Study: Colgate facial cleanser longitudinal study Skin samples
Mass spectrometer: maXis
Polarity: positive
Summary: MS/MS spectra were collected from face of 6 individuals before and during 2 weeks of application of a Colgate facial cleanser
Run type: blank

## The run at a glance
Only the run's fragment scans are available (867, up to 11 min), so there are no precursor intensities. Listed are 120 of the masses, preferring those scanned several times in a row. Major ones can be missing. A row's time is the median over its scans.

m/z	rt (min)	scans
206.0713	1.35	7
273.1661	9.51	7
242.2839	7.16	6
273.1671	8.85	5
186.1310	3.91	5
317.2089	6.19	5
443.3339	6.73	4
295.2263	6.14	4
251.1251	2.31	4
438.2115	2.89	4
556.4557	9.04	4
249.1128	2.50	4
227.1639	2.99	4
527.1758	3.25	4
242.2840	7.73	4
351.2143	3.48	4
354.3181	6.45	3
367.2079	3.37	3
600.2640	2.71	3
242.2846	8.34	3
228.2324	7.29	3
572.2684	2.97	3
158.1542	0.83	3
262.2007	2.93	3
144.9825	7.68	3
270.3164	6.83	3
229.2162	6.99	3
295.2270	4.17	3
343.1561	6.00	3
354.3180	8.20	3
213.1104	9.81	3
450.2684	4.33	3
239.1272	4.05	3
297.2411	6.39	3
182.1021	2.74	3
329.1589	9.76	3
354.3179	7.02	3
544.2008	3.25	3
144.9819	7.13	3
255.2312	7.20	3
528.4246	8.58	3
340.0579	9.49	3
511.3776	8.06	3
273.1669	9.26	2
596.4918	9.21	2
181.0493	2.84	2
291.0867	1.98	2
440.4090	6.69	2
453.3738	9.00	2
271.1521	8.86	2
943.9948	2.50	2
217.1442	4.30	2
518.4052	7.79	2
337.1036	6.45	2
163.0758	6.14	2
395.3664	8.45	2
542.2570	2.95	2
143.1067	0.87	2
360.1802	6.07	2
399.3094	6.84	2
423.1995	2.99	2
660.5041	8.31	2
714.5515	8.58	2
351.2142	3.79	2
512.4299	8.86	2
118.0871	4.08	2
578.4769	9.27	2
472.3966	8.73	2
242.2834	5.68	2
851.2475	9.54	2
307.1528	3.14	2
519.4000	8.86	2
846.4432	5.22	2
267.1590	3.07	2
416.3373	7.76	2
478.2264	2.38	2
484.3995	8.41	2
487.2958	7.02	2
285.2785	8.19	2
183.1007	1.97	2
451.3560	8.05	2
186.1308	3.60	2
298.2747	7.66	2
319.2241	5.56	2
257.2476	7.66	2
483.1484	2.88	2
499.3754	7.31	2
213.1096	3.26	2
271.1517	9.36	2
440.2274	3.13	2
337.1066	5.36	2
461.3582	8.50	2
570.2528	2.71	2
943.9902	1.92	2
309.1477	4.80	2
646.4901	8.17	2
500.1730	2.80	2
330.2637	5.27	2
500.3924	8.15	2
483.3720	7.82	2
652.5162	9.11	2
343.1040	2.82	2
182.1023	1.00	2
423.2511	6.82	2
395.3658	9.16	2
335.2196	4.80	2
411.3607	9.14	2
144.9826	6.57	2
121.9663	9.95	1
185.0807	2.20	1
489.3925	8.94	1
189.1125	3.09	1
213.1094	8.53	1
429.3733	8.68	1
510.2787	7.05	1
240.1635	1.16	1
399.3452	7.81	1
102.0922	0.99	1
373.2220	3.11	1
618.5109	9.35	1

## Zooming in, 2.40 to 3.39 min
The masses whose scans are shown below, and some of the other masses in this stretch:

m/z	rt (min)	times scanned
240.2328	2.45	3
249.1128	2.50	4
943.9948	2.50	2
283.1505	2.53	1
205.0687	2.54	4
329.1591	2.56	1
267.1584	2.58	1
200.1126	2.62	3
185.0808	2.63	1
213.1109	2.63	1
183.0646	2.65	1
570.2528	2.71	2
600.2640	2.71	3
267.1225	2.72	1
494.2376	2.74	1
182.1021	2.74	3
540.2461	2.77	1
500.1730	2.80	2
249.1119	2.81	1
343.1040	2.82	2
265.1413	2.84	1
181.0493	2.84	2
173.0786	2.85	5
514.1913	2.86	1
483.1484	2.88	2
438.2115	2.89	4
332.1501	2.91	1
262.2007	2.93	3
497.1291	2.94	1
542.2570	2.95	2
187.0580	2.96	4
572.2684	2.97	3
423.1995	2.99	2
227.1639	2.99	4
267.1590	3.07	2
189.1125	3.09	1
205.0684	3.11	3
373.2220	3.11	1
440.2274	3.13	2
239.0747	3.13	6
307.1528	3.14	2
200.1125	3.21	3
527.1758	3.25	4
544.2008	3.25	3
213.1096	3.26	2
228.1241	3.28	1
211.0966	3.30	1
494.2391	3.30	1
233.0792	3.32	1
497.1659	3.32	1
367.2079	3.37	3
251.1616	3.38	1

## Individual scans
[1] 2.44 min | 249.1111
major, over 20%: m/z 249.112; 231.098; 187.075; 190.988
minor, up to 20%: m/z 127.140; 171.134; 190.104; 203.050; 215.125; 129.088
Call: Ion formula probably C14H17O4+. A better scan would help confirm this.

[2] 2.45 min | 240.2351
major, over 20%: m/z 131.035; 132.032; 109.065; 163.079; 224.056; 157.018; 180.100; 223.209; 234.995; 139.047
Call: Losses from the precursor: NH3 to 223.209.

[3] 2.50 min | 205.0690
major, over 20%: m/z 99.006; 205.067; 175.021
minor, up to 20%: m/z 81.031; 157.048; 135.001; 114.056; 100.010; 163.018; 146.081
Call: Ion formula probably C6H14NaO6+. This ion alone may not settle the call.
Peaks:
- 81.031 C3H6NaO+ (loss of C3H8O5)
- 99.006 C2H4NaO3+ (loss of C4H10O3)
- 175.021 C4H8NaO6+ (loss of C2H6)
- 205.067 C6H14NaO6+ (precursor)

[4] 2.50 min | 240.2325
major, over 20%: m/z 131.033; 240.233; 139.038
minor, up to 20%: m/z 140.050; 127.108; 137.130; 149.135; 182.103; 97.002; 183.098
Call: Ion formula probably C15H30NO+. A better scan would help confirm this. Some main peaks are unassigned, so the spectrum may be mixed.

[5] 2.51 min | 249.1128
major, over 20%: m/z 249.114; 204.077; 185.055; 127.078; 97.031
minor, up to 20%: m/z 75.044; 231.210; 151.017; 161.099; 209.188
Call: Ion formula C14H17O4+; adduct and structure open. A better scan would help confirm this.

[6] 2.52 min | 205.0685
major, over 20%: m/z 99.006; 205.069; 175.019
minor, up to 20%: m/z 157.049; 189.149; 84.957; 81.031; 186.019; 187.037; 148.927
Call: Ion formula probably C6H14NaO6+. This ion alone may not settle the call.
Peaks:
- 81.031 C3H6NaO+ (loss of C3H8O5)
- 99.006 C2H4NaO3+ (loss of C4H10O3)
- 205.069 C6H14NaO6+ (precursor)

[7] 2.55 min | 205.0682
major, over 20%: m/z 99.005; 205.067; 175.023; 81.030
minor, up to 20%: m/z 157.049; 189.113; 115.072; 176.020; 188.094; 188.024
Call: Ion formula probably C6H14NaO6+. This ion alone may not settle the call.
Peaks:
- 81.030 C3H6NaO+ (loss of C3H8O5)
- 99.005 C2H4NaO3+ (loss of C4H10O3)
- 205.067 C6H14NaO6+ (precursor)

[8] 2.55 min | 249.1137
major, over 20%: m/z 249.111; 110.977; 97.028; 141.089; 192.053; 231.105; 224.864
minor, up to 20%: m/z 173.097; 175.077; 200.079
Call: Ion formula probably C14H17O4+. A better scan would help confirm this.

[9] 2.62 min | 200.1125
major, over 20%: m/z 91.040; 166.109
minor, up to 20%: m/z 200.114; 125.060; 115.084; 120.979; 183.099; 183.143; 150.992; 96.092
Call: C6H18NO6+; most likely C6H14O6 as [M+NH4]+. No structure assigned. A better scan would help confirm this.
Peaks:
- 91.040 C3H7O3+
- 200.114 C6H18NO6+ (precursor)

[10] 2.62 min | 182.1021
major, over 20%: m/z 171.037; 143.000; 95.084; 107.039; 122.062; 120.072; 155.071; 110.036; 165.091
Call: Ion formula probably C6H16NO5+. This ion alone may not settle the call. Some main peaks are unassigned, so the spectrum may be mixed.

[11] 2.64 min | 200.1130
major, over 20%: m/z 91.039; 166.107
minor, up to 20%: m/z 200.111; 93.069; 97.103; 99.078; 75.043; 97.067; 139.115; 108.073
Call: C6H18NO6+; most likely C6H14O6 as [M+NH4]+. No structure assigned. A better scan would help confirm this.
Peaks:
- 75.043 C3H7O2+
- 91.039 C3H7O3+
- 200.111 C6H18NO6+ (precursor)

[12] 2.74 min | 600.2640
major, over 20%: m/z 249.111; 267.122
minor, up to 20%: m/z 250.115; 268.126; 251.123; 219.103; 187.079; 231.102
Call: [M+NH4]+ of C28H38O13; a weak lead is Lyoniresinol 9'-glucoside, COc1cc(C2c3c(cc(OC)c(O)c3OC)CC(CO)C2COC2OC(CO)C(O)C(O)C2O)cc(OC)c1O or something close to it. Class: Lignan glycosides.
Peaks:
- 249.111 C14H17O4+
- 267.122 C14H19O5+

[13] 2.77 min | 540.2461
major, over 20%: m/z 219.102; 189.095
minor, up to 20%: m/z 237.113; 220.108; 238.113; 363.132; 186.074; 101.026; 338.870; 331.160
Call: C26H38NO11+; most likely C26H34O11 as [M+NH4]+. No structure assigned. Class: Lignan glycosides.
Ranked candidates for C26H34O11 [M+NH4]+:
- Isolariciresinol 9'-O-glucoside, COc1cc(C2c3cc(O)c(OC)cc3CC(CO)C2COC2OC(CO)C(O)C(O)C2O)ccc1O, p=0.11
- Isolariciresinol 9-O-glucoside, COc1cc(C2c3cc(O)c(OC)cc3CC(COC3OC(CO)C(O)C(O)C3O)C2CO)ccc1O, p=0.07
- not listed, p=0.82
Peaks:
- 219.102 C13H15O3+
- 237.113 C13H17O4+
- 331.160 C12H27O10+

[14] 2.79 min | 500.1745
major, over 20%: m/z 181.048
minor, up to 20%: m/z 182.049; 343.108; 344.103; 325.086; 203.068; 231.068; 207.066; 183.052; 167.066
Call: Ion formula probably C22H30NO12+.
Ranked candidates for C22H26O12 [M+NH4]+:
- 4-Hydroxy-2-methoxyphenol 1-O-(6-O-syringoyl)glucoside, COc1cc(O)ccc1OC1OC(COC(=O)c2cc(OC)c(O)c(OC)c2)C(O)C(O)C1O, p=0.14
- COc1cc(OC2OC(COC(=O)c3cc(OC)c(O)c(OC)c3)C(O)C(O)C2O)ccc1O, p=0.08
- not listed, p=0.78
Peaks:
- 181.048 C9H9O4+
- 207.066 C11H11O4+

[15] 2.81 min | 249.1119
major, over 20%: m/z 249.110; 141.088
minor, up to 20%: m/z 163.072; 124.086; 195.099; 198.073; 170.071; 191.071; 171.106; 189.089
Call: Ion formula C14H17O4+; adduct and structure open. A better scan would help confirm this.

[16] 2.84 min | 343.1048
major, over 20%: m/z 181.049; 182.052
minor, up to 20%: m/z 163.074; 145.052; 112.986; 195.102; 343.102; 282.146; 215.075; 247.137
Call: C15H19O9+; most likely C15H18O9 as [M+H]+. No structure assigned. A better scan would help confirm this.
Peaks:
- 112.986 C4HO4+
- 163.074 C10H11O2+ (loss of C5H8O7)
- 181.049 C9H9O4+ (loss of C6H10O5)
- 195.102 C11H15O3+ (loss of C4H4O6)
- 343.102 C15H19O9+ (precursor)

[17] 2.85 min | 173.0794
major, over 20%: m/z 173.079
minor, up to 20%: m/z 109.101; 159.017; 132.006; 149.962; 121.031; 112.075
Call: Ion formula probably C8H13O4+. A better scan would help confirm this.

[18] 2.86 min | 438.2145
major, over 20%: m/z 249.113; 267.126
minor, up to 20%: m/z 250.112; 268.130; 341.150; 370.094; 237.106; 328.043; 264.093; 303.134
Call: [M+NH4]+ of C22H28O8; a weak lead is Lyoniresinol, COc1cc(C2c3c(cc(OC)c(O)c3OC)CC(CO)C2CO)cc(OC)c1O or something close to it. A better scan would help confirm this.
Ranked candidates for C22H28O8 [M+NH4]+:
- Lyoniresinol, COc1cc(C2c3c(cc(OC)c(O)c3OC)CC(CO)C2CO)cc(OC)c1O, p=0.25
- not listed, p=0.75
Peaks:
- 249.113 C14H17O4+ (loss of C8H15NO4)

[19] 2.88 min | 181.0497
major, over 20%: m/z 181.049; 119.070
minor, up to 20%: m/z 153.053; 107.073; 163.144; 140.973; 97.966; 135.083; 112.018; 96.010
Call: Ion formula C9H9O4+; adduct and structure open. A better scan would help confirm this.

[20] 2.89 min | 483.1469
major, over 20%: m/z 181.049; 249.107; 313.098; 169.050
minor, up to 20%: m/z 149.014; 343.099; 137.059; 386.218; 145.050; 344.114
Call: [M+H]+ of C22H26O12; a weak lead is 4-Hydroxy-2-methoxyphenol 1-O-(6-O-syringoyl)glucoside, COc1cc(O)ccc1OC1OC(COC(=O)c2cc(OC)c(O)c(OC)c2)C(O)C(O)C1O or something close to it. Class: Tannins. A better scan would help confirm this.
Ranked candidates for C22H26O12 [M+H]+:
- 4-Hydroxy-2-methoxyphenol 1-O-(6-O-syringoyl)glucoside, COc1cc(O)ccc1OC1OC(COC(=O)c2cc(OC)c(O)c(OC)c2)C(O)C(O)C1O, p=0.17
- COc1cc(OC2OC(COC(=O)c3cc(OC)c(O)c(OC)c3)C(O)C(O)C2O)ccc1O, p=0.15
- not listed, p=0.68
Peaks:
- 137.059 C8H9O2+
- 145.050 C6H9O4+
- 169.050 C8H9O4+
- 181.049 C9H9O4+
- 343.099 C15H19O9+ (loss of C7H8O3)

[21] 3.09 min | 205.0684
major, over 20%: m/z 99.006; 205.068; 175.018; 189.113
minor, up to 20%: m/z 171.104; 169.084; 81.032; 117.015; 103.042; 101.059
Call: Ion formula probably C6H14NaO6+. A better scan would help confirm this.
Peaks:
- 81.032 C3H6NaO+ (loss of C3H8O5)
- 99.006 C2H4NaO3+ (loss of C4H10O3)
- 101.059 C5H9O2+
- 117.015 C2H6NaO4+ (loss of C4H8O2)
- 205.068 C6H14NaO6+ (precursor)

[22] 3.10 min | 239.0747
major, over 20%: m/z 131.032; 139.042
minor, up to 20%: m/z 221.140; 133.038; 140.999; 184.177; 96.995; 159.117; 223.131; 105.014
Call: Ion formula probably C8H15O8+.

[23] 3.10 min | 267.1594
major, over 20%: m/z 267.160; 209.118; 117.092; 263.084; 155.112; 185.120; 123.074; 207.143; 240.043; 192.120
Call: Ion formula probably C15H23O4+. Some main peaks are unassigned, so the spectrum may be mixed.

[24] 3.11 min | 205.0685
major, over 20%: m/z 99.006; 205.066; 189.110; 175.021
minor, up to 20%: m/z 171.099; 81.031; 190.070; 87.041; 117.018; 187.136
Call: Ion formula probably C6H14NaO6+. A better scan would help confirm this.
Peaks:
- 81.031 C3H6NaO+ (loss of C3H8O5)
- 99.006 C2H4NaO3+ (loss of C4H10O3)
- 175.021 C4H8NaO6+ (loss of C2H6)
- 205.066 C6H14NaO6+ (precursor)

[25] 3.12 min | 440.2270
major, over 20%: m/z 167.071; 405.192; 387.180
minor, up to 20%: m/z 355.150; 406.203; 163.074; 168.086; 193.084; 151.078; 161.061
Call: C22H34NO8+; most likely C22H30O8 as [M+NH4]+. No structure assigned.
Ranked candidates for C22H30O8 [M+NH4]+:
- 5,5'-Dimethoxysecoisolariciresinol, COc1cc(CC(CO)C(CO)Cc2cc(OC)c(O)c(OC)c2)cc(OC)c1O, p=0.38
- not listed, p=0.62
Peaks:
- 161.061 C10H9O2+
- 163.074 C10H11O2+
- 167.071 C9H11O3+
- 168.086 C5H14NO5+
- 193.084 C11H13O3+
- 387.180 C22H27O6+ (loss of 2 H2O + NH3)
- 405.192 C22H29O7+ (loss of H2O + NH3)

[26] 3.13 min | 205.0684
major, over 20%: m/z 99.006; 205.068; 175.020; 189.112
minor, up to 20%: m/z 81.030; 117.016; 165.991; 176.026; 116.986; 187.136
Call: Ion formula probably C6H14NaO6+. A better scan would help confirm this.
Peaks:
- 81.030 C3H6NaO+ (loss of C3H8O5)
- 99.006 C2H4NaO3+ (loss of C4H10O3)
- 117.016 C2H6NaO4+ (loss of C4H8O2)
- 175.020 C4H8NaO6+ (loss of C2H6)
- 205.068 C6H14NaO6+ (precursor)

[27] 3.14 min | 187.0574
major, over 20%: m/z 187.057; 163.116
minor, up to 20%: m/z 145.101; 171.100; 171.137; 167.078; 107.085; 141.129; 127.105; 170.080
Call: Ion formula probably C6H12NaO5+. This ion alone may not settle the call. Some main peaks are unassigned, so the spectrum may be mixed.

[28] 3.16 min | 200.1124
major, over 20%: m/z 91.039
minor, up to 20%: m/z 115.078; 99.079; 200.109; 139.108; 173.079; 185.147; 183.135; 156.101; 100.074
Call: C6H18NO6+; most likely C6H14O6 as [M+NH4]+. No structure assigned. A better scan would help confirm this.
Peaks:
- 91.039 C3H7O3+

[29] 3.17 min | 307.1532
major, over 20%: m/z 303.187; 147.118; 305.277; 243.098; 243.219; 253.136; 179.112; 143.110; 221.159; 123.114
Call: Ion formula probably C15H24NaO5+. A better scan would help confirm this.

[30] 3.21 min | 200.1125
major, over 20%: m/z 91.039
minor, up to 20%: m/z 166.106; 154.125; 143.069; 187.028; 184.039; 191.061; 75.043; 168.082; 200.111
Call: C6H18NO6+; most likely C6H14O6 as [M+NH4]+. No structure assigned. A better scan would help confirm this.
Ranked candidates for C6H14O6 [M+NH4]+:
- dimethoxymethylperoxy(dimethoxy)methane, COC(OC)OOC(OC)OC, p=0.13
- 2-hydroperoxy-2-(2-hydroperoxypropan-2-ylperoxy)propane, CC(C)(OO)OOC(C)(C)OO, p=0.10
- not listed, p=0.77
Peaks:
- 75.043 C3H7O2+
- 91.039 C3H7O3+
- 200.111 C6H18NO6+ (precursor)

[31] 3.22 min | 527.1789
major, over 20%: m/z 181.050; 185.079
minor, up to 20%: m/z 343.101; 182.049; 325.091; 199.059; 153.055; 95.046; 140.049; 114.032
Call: [M+H]+ of C24H30O13; a weak lead is COc1cc(C(=O)OCC2OC(Oc3cc(OC)c(OC)c(OC)c3)C(O)C(O)C2O)cc(OC)c1O or something close to it. Class: Tannins.
Ranked candidates for C24H30O13 [M+H]+:
- COc1cc(C(=O)OCC2OC(Oc3cc(OC)c(OC)c(OC)c3)C(O)C(O)C2O)cc(OC)c1O, p=0.12
- COc1cc(OC)c(OC2OC(COC(=O)c3cc(OC)c(O)c(OC)c3)C(O)C(O)C2O)c(OC)c1 (in silico), p=0.04
- not listed, p=0.84
Peaks:
- 153.055 C8H9O3+
- 181.050 C9H9O4+
- 185.079 C9H13O4+
- 199.059 C9H11O5+
- 325.091 C15H17O8+
- 343.101 C15H19O9+ (loss of C9H12O4)

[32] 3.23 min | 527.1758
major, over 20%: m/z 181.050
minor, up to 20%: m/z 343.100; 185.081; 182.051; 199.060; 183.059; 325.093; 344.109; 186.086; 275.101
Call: [M+H]+ of C24H30O13; a weak lead is COc1cc(C(=O)OCC2OC(Oc3cc(OC)c(OC)c(OC)c3)C(O)C(O)C2O)cc(OC)c1O or something close to it. Class: Tannins.
Ranked candidates for C24H30O13 [M+H]+:
- COc1cc(C(=O)OCC2OC(Oc3cc(OC)c(OC)c(OC)c3)C(O)C(O)C2O)cc(OC)c1O, p=0.12
- COc1cc(OC)c(OC2OC(COC(=O)c3cc(OC)c(O)c(OC)c3)C(O)C(O)C2O)c(OC)c1 (in silico), p=0.04
- not listed, p=0.84
Peaks:
- 181.050 C9H9O4+
- 185.081 C9H13O4+
- 199.060 C9H11O5+
- 325.093 C15H17O8+
- 343.100 C15H19O9+ (loss of C9H12O4)

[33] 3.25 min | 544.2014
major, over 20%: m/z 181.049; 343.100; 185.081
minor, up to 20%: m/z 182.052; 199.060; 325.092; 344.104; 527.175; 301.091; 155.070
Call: Appears at about the same time as scan 31, and together they fit one molecule, C24H30O13, as [M+H]+ there and [M+NH4]+ here. [M+NH4]+ of C24H30O13; a weak lead is COc1cc(C(=O)OCC2OC(Oc3cc(OC)c(OC)c(OC)c3)C(O)C(O)C2O)cc(OC)c1O or something close to it. Class: Tannins.
Ranked candidates for C24H30O13 [M+NH4]+:
- COc1cc(C(=O)OCC2OC(Oc3cc(OC)c(OC)c(OC)c3)C(O)C(O)C2O)cc(OC)c1O, p=0.38
- not listed, p=0.62
Peaks:
- 181.049 C9H9O4+
- 185.081 C9H13O4+
- 199.060 C9H11O5+
- 325.092 C15H17O8+
- 343.100 C15H19O9+

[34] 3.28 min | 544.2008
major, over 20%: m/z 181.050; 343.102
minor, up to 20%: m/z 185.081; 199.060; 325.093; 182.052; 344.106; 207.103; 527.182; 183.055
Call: Appears at about the same time as scan 31, and the two masses fit one molecule, C24H30O13, as [M+H]+ there and [M+NH4]+ here. [M+NH4]+ of C24H30O13; a weak lead is COc1cc(C(=O)OCC2OC(Oc3cc(OC)c(OC)c(OC)c3)C(O)C(O)C2O)cc(OC)c1O or something close to it. Class: Tannins.
Ranked candidates for C24H30O13 [M+NH4]+:
- COc1cc(C(=O)OCC2OC(Oc3cc(OC)c(OC)c(OC)c3)C(O)C(O)C2O)cc(OC)c1O, p=0.38
- not listed, p=0.62
Peaks:
- 181.050 C9H9O4+
- 185.081 C9H13O4+
- 199.060 C9H11O5+
- 325.093 C15H17O8+
- 343.102 C15H19O9+

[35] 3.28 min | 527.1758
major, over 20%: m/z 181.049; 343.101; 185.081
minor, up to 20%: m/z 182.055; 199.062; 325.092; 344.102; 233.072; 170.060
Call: [M+H]+ of C24H30O13; a weak lead is COc1cc(C(=O)OCC2OC(Oc3cc(OC)c(OC)c(OC)c3)C(O)C(O)C2O)cc(OC)c1O or something close to it. Class: Tannins.
Ranked candidates for C24H30O13 [M+H]+:
- COc1cc(C(=O)OCC2OC(Oc3cc(OC)c(OC)c(OC)c3)C(O)C(O)C2O)cc(OC)c1O, p=0.12
- COc1cc(OC)c(OC2OC(COC(=O)c3cc(OC)c(O)c(OC)c3)C(O)C(O)C2O)c(OC)c1 (in silico), p=0.04
- not listed, p=0.84
Peaks:
- 181.049 C9H9O4+
- 185.081 C9H13O4+
- 325.092 C15H17O8+
- 343.101 C15H19O9+ (loss of C9H12O4)

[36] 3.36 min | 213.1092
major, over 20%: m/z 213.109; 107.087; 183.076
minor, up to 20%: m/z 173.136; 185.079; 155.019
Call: Ion formula probably C9H18NaO4+. This ion alone may not settle the call.

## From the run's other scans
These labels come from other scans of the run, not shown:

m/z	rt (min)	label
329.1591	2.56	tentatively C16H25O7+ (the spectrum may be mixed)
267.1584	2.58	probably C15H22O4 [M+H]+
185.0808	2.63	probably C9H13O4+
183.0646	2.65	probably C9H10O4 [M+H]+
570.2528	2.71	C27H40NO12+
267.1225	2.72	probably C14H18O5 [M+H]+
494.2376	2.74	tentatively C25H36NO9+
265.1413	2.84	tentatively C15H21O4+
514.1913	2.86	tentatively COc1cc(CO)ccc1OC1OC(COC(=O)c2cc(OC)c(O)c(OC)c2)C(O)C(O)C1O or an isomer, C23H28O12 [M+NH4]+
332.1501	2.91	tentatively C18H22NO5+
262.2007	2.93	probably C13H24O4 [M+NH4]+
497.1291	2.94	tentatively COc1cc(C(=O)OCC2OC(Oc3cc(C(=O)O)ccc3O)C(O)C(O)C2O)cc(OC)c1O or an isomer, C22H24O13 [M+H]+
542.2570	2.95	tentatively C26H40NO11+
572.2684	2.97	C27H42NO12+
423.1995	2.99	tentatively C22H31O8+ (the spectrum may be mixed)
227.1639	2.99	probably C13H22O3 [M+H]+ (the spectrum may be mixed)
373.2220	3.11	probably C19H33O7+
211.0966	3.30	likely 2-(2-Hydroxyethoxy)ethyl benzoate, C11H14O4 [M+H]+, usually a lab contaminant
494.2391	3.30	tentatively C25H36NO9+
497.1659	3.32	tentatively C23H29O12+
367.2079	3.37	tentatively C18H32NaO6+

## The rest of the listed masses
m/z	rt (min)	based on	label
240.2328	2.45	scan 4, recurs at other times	tentatively C15H30NO+ (the spectrum may be mixed) (perhaps background, or a peak's tail)
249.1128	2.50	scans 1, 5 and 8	tentatively C14H17O4+
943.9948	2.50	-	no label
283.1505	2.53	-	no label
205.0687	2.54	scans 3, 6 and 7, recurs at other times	tentatively C6H14NaO6+ (perhaps background, or a peak's tail)
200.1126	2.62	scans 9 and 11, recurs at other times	probably C6H14O6 [M+NH4]+ (perhaps background, or a peak's tail)
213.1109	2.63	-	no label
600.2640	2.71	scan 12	tentatively Lyoniresinol 9'-glucoside or an isomer, C28H38O13 [M+NH4]+
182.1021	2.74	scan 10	tentatively C6H16NO5+ (the spectrum may be mixed)
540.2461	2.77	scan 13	probably C26H34O11 [M+NH4]+
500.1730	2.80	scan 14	tentatively C22H30NO12+
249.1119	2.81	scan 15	probably C14H17O4+
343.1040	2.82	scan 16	probably C15H18O9 [M+H]+
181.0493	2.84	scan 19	probably C9H9O4+
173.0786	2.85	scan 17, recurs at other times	tentatively C8H13O4+ (perhaps background, or a peak's tail)
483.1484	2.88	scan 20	tentatively 4-Hydroxy-2-methoxyphenol 1-O-(6-O-syringoyl)glucoside or an isomer, C22H26O12 [M+H]+
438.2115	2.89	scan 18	tentatively Lyoniresinol or an isomer, C22H28O8 [M+NH4]+
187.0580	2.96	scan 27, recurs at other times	tentatively C6H12NaO5+ (the spectrum may be mixed) (perhaps background, or a peak's tail)
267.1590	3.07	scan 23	tentatively C15H23O4+ (the spectrum may be mixed)
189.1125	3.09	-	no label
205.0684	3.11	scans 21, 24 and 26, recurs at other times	tentatively C6H14NaO6+ (perhaps background, or a peak's tail)
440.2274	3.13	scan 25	probably C22H30O8 [M+NH4]+
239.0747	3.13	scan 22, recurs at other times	tentatively C8H15O8+ (perhaps background, or a peak's tail)
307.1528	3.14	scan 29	tentatively C15H24NaO5+
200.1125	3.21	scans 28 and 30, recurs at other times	probably C6H14O6 [M+NH4]+ (perhaps background, or a peak's tail)
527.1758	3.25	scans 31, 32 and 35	tentatively COc1cc(C(=O)OCC2OC(Oc3cc(OC)c(OC)c(OC)c3)C(O)C(O)C2O)cc(OC)c1O or an isomer, C24H30O13 [M+H]+
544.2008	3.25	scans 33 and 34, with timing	probably [M+NH4]+ of the molecule that gives 527.1758 (C24H30O13)
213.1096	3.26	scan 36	tentatively C9H18NaO4+
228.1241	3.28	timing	probably [M+NH4]+ of the molecule that gives 211.0966 (likely 2-(2-Hydroxyethoxy)ethyl benzoate), usually a lab contaminant
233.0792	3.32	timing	probably [M+Na]+ of the molecule that gives 211.0966 (likely 2-(2-Hydroxyethoxy)ethyl benzoate), usually a lab contaminant
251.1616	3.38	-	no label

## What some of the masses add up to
- At 3.25 min, 2 masses probably come from one molecule, tentatively COc1cc(C(=O)OCC2OC(Oc3cc(OC)c(OC)c(OC)c3)C(O)C(O)C2O)cc(OC)c1O or an isomer (C24H30O13): 527.1758 [M+H]+ and 544.2008 [M+NH4]+.
- At 3.30 min, 3 masses probably come from one molecule, likely 2-(2-Hydroxyethoxy)ethyl benzoate (C11H14O4), usually a lab contaminant: 211.0966 [M+H]+, 233.0792 [M+Na]+ and 228.1241 [M+NH4]+.